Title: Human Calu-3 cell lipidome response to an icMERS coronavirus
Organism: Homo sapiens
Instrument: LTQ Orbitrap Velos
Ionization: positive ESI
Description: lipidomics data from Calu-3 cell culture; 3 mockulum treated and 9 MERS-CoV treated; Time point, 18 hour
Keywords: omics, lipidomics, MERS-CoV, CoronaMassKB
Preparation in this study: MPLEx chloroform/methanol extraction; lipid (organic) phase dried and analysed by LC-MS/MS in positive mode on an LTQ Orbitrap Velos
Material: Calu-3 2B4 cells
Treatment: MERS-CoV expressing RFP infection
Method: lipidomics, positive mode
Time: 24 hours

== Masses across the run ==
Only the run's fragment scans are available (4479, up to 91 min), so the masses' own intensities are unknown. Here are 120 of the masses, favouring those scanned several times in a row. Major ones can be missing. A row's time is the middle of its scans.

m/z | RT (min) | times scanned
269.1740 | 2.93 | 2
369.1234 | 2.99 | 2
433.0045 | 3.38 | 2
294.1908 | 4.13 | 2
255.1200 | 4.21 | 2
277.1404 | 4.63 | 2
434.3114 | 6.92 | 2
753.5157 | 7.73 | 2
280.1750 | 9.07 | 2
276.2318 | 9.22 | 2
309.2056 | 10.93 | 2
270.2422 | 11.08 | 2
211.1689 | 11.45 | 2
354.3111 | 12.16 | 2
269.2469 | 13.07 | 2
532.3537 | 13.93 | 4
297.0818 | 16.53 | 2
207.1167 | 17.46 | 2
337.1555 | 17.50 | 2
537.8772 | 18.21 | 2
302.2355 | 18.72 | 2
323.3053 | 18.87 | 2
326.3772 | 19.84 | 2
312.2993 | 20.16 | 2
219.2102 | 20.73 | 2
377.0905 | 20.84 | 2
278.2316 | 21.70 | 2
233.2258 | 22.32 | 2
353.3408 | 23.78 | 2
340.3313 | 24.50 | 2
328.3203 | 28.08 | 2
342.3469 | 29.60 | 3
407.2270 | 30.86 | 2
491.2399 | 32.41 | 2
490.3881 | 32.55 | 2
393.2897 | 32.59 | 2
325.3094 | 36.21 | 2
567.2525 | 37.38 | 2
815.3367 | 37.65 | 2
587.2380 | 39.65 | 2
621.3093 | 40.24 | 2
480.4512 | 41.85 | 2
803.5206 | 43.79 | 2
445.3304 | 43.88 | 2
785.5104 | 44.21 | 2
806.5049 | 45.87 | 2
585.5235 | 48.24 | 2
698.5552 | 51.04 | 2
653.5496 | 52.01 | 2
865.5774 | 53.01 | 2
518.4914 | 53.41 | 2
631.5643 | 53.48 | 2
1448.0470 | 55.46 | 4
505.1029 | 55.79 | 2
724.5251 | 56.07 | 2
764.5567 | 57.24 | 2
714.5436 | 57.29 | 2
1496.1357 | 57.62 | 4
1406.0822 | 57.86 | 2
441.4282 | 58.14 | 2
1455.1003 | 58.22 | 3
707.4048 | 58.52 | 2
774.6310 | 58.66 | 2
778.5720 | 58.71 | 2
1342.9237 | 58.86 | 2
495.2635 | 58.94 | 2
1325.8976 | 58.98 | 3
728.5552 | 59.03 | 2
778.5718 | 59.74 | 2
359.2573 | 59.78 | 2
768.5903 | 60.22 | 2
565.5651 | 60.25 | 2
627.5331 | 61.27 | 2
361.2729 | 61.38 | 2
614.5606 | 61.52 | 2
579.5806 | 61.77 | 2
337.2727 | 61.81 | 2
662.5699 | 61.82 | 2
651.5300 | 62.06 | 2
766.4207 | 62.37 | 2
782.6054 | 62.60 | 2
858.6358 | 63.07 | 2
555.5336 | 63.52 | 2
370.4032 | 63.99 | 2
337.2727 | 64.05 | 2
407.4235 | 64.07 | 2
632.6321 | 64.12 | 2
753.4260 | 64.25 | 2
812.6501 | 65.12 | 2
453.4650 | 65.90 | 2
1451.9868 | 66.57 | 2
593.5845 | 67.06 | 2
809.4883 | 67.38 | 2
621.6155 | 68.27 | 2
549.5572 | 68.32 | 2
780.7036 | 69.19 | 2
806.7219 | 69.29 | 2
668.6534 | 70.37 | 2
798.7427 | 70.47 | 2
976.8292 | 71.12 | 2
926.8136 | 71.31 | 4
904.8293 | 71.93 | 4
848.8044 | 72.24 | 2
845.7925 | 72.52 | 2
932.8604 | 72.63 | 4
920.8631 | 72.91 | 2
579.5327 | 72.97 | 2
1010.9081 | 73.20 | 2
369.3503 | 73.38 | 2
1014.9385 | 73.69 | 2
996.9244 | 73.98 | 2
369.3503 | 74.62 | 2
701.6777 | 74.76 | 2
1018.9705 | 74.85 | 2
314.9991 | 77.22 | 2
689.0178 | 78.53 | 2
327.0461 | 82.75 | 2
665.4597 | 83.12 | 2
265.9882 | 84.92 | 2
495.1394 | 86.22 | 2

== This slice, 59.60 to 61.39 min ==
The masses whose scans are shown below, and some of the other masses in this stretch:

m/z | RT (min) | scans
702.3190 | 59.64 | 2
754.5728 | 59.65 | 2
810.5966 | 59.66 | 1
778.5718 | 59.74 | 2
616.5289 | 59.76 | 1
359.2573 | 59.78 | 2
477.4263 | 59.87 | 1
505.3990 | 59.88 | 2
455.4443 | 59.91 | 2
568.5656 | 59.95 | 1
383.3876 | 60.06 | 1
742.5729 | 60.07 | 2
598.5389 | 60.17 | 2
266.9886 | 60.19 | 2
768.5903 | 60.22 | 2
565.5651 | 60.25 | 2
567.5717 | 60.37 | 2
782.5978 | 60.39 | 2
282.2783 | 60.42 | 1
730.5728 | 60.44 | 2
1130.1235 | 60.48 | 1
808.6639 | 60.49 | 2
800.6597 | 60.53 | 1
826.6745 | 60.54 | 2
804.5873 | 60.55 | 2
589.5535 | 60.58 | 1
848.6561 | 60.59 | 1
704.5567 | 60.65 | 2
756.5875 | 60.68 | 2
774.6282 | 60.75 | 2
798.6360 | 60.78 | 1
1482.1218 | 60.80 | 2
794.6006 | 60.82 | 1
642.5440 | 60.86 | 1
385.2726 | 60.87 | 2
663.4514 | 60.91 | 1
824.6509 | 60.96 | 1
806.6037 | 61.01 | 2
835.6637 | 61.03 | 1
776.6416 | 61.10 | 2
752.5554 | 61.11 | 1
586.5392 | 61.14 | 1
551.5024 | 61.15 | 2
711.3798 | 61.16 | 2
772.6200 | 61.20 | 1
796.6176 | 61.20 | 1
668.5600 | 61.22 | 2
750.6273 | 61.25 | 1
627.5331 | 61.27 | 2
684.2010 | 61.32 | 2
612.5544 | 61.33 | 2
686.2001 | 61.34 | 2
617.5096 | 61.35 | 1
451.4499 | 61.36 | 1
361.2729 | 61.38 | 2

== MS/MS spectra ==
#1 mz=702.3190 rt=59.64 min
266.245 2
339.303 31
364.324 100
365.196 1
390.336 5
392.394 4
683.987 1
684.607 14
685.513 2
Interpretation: Candidate ion formulas, none certain: C31H54NNaO13P+ 0.50. Top candidate: [M+Na]+ of C31H54NO13P.

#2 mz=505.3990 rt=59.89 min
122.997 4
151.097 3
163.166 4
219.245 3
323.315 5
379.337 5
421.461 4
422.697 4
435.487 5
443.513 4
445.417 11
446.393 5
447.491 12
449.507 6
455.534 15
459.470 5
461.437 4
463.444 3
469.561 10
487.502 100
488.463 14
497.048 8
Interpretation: Ion formula probably C30H53N2O4+. A better scan would help confirm this.

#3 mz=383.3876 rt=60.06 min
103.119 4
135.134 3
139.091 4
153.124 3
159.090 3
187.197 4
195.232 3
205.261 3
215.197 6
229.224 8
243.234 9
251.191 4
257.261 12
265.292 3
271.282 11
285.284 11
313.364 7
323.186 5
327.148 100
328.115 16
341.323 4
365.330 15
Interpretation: Ion formula probably C25H51O2+. A better scan would help confirm this. Much of the strong signal is not assigned to this ion.

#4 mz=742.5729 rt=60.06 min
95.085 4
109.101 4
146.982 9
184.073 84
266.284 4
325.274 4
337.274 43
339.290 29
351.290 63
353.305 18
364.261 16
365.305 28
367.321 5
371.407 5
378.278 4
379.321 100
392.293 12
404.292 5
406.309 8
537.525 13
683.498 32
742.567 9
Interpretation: Ion formula probably C42H81NO7P+. (p = 0.86).
Peak formulas, by exact mass:
95.085 = C7H11+
184.073 = C5H15NO4P+
266.284 = C18H36N+
337.274 = C21H37O3+
339.290 = C21H39O3+
351.290 = C22H39O3+
353.305 = C22H41O3+
364.261 = C18H39NO4P+
365.305 = C23H41O3+
367.321 = C23H43O3+
379.321 = C24H43O3+
392.293 = C20H43NO4P+
404.292 = C21H43NO4P+
406.309 = C21H45NO4P+
537.525 = C35H69O3+
742.567 = precursor

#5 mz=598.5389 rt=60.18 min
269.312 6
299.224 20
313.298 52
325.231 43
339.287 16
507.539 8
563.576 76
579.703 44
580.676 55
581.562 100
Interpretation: Ion formula probably C36H72NO5+.

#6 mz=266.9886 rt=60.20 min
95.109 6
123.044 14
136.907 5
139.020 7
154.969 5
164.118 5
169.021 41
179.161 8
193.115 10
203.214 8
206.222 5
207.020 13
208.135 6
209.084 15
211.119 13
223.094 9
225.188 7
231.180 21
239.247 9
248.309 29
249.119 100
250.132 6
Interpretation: Reads as inorganic or metal-containing ion. A better scan would help confirm this. (p = 0.78)

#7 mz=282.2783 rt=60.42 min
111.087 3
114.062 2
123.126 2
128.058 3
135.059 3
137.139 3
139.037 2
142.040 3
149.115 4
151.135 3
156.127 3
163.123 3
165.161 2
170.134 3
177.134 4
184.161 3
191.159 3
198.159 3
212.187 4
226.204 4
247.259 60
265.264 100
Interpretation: Ion formula probably C18H36NO+. Much of the strong signal is not assigned to this ion.

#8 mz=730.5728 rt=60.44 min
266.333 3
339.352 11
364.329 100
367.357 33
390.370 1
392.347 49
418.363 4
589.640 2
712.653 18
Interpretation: Ion formula C41H81NO7P+; adduct and structure open. A better scan would help confirm this. Much of the strong signal is not assigned to this ion.

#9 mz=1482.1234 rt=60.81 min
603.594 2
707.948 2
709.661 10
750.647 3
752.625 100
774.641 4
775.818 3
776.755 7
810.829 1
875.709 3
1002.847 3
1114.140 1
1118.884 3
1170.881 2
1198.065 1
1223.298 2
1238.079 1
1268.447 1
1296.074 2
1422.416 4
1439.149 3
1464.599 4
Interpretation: Ion formula probably C82H160N2NaO14P2+. This ion alone may not settle the call. Much of the strong signal is not assigned to this ion.

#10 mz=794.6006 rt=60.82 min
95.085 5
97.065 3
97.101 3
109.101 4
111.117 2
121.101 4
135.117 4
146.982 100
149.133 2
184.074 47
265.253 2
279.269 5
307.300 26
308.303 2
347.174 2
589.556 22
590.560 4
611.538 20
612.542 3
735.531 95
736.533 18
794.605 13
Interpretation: Tentatively the lipid PC O-36:2 (C44H86NO7P, [M+Na]+). (p = 0.66).
Peak formulas, by exact mass:
95.085 = C7H11+
121.101 = C9H13+
135.117 = C10H15+
146.982 = C2H5NaO4P+
279.269 = C19H35O+
307.300 = C21H39O+
735.531 = C41H77NaO7P+ loss of C3H9N
794.605 = precursor

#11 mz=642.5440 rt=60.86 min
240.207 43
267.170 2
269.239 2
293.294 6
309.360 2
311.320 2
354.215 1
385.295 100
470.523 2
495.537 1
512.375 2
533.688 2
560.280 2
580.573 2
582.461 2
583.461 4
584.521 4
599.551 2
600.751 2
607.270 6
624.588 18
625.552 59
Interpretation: Ion formula probably C41H72NO4+.

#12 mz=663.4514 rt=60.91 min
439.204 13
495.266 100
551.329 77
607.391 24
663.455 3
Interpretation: Likely Tris(2,4-di-tert-butylphenyl)phosphate, CC(C)(C)c1ccc(OP(=O)(Oc2ccc(C(C)(C)C)cc2C(C)(C)C)Oc2ccc(C(C)(C)C)cc2C(C)(C)C)c(C(C)(C)C)c1 or a close isomer (C42H63O4P, [M+H]+). (p = 0.75). Class: Organic phosphoric acids and derivatives.
Peak formulas, by exact mass:
439.204 = C26H32O4P+
495.266 = C30H40O4P+
551.329 = C34H48O4P+
607.391 = C38H56O4P+ loss of C4H8
663.455 = precursor
Ranked candidates for C42H63O4P [M+H]+:
Tris(2,4-di-tert-butylphenyl)phosphate, CC(C)(C)c1ccc(OP(=O)(Oc2ccc(C(C)(C)C)cc2C(C)(C)C)Oc2ccc(C(C)(C)C)cc2C(C)(C)C)c(C(C)(C)C)c1 (0.40)
tris(3,5-ditert-butylphenyl) phosphate, CC(C)(C)c1cc(OP(=O)(Oc2cc(C(C)(C)C)cc(C(C)(C)C)c2)Oc2cc(C(C)(C)C)cc(C(C)(C)C)c2)cc(C(C)(C)C)c1 (0.04)
not listed (0.56)

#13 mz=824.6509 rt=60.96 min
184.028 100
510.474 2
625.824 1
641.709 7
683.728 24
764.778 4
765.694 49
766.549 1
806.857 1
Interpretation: Ion formula probably C48H91NO7P+. A better scan would help confirm this. (p = 0.70).
Peak formulas, by exact mass:
184.028 = C8H9O3P+•

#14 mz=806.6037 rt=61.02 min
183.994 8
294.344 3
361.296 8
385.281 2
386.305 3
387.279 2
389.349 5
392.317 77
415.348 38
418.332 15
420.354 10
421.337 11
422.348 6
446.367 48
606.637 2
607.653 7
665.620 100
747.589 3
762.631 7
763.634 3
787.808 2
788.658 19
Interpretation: Ion formula probably C47H85NO7P+. (p = 0.64).
Peak formulas, by exact mass:
392.317 = C24H42NO3+
418.332 = C26H44NO3+

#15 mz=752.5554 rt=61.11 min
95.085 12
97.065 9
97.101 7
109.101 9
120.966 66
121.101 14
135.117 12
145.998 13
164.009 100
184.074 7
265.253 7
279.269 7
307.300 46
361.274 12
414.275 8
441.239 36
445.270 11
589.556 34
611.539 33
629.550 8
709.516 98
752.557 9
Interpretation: Ion formula probably C41H80NNaO7P+. (p = 0.85). Class: Glycerophospholipids. This ion alone may not settle the call.
Peak formulas, by exact mass:
95.085 = C7H11+
97.065 = C6H9O+
97.101 = C7H13+
109.101 = C8H13+
121.101 = C9H13+
135.117 = C10H15+
145.998 = C2H6NNaO3P+
164.009 = C2H8NNaO4P+
265.253 = C18H33O+
279.269 = C19H35O+
307.300 = C21H39O+
361.274 = C23H37O3+
414.275 = C20H42NNaO4P+
441.239 = C21H39NaO6P+
589.556 = C39H73O3+
611.539 = C39H72NaO3+
629.550 = C39H74NaO4+
709.516 = C39H75NaO7P+ loss of C2H5N
752.557 = precursor

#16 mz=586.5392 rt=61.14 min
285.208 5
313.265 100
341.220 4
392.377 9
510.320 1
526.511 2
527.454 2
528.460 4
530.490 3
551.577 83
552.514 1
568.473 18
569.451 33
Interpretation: Ion formula probably C35H72NO5+. A better scan would help confirm this. Much of the strong signal is not assigned to this ion.

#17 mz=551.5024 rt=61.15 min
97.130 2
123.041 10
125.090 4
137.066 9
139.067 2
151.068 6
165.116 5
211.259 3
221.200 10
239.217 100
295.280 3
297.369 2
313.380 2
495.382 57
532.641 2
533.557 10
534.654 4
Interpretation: Ion formula C35H67O4+; adduct and structure open. A better scan would help confirm this.

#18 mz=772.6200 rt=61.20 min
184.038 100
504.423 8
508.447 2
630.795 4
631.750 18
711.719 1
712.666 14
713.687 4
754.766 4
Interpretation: Ion formula probably C44H87NO7P+. (p = 0.82). Class: Glycerophospholipids.
Peak formulas, by exact mass:
184.038 = C4H11NO5P+

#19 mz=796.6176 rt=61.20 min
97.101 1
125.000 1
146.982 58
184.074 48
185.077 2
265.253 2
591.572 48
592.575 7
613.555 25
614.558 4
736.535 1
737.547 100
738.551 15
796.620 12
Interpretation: Ion formula probably C44H88NNaO7P+. (p = 0.80). Class: Glycerophospholipids.
Peak formulas, by exact mass:
146.982 = C2H5NaO4P+
591.572 = C39H75O3+
737.547 = C41H79NaO7P+ loss of C3H9N
796.620 = precursor

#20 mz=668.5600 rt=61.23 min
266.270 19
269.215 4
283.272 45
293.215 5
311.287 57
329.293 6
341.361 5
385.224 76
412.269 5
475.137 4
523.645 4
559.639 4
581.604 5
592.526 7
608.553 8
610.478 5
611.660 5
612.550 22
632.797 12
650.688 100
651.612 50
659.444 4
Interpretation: Ion formula probably C43H74NO4+. A better scan would help confirm this.

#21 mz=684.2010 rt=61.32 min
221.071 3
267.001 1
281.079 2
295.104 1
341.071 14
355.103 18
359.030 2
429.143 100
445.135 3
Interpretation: Reads as siloxane background ion. A better scan would help confirm this. (p = 0.93)

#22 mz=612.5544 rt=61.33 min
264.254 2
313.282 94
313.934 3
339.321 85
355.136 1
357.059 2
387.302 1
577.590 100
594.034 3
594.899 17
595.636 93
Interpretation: Ion formula probably C37H74NO5+. Much of the strong signal is not assigned to this ion.

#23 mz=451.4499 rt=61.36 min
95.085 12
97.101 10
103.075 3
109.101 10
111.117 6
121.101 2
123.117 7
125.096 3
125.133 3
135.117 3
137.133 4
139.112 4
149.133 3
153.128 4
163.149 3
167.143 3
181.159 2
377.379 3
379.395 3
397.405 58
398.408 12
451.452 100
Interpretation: Candidate ion formulas, none certain: C30H59O2+ 0.89. Assuming C30H59O2+: fragment formulas: 397.405 C26H53O2+, 379.395 C26H51O+, 377.379 C26H49O+, 167.143 C11H19O+, 163.149 C12H19+, 153.128 C10H17O+, 149.133 C11H17+, 139.112 C9H15O+, 137.133 C10H17+, 135.117 C10H15+, 125.133 C9H17+, 125.096 C8H13O+, 123.117 C9H15+, 121.101 C9H13+, 111.117 C8H15+, 109.101 C8H13+, 103.075 C5H11O2+, 97.101 C7H13+, 95.085 C7H11+.

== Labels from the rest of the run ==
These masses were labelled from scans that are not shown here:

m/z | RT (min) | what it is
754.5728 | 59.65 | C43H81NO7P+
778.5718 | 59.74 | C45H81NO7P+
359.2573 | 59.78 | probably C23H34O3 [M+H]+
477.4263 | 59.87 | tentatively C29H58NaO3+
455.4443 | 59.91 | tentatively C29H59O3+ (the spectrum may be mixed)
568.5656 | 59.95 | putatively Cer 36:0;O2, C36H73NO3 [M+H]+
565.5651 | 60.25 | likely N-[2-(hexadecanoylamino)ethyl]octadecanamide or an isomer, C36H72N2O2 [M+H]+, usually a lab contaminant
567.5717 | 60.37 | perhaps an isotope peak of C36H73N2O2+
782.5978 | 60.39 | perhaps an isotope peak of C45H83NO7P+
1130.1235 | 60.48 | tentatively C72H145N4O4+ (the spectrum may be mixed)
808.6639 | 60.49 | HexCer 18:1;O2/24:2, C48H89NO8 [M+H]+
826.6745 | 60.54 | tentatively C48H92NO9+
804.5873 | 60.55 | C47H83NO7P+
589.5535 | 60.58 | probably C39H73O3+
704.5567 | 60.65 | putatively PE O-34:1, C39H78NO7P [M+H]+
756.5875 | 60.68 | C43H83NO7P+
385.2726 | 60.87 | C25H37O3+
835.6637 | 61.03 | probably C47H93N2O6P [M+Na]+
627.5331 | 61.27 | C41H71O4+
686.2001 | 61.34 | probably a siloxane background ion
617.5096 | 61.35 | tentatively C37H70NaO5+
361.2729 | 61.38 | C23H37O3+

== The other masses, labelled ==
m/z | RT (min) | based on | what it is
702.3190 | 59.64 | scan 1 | not assigned
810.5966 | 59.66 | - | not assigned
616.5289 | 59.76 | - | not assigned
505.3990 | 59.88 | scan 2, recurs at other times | tentatively C30H53N2O4+ (perhaps background, or a peak's tail)
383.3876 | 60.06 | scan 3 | tentatively C25H51O2+ (the spectrum may be mixed)
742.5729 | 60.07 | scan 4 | tentatively C42H81NO7P+
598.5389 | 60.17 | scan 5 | tentatively C36H72NO5+
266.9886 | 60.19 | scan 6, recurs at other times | probably an inorganic or metal-containing ion (perhaps background, or a peak's tail)
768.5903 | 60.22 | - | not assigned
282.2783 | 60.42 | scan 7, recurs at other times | tentatively C18H36NO+ (the spectrum may be mixed) (perhaps background, or a peak's tail)
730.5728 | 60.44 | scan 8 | probably C41H81NO7P+ (the spectrum may be mixed)
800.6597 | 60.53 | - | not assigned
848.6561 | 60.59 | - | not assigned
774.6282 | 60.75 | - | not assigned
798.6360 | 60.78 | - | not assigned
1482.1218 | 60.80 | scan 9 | tentatively C82H160N2NaO14P2+ (the spectrum may be mixed)
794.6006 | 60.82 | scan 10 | tentatively PC O-36:2, C44H86NO7P [M+Na]+
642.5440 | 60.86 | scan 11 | tentatively C41H72NO4+
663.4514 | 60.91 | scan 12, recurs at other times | likely Tris(2,4-di-tert-butylphenyl)phosphate or an isomer, C42H63O4P [M+H]+, usually a lab contaminant (perhaps background, or a peak's tail)
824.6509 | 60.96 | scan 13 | tentatively C48H91NO7P+
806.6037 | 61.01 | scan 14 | tentatively C47H85NO7P+
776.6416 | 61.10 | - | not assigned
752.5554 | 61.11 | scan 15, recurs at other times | tentatively C41H80NNaO7P+ (perhaps background, or a peak's tail)
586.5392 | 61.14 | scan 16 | tentatively C35H72NO5+ (the spectrum may be mixed)
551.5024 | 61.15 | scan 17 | probably C35H67O4+
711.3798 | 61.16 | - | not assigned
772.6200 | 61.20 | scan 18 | tentatively C44H87NO7P+
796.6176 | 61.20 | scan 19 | tentatively C44H88NNaO7P+
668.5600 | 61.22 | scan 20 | tentatively C43H74NO4+
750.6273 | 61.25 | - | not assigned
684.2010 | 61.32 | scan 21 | probably a siloxane background ion
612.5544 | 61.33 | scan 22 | tentatively C37H74NO5+ (the spectrum may be mixed)
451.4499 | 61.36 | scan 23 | not assigned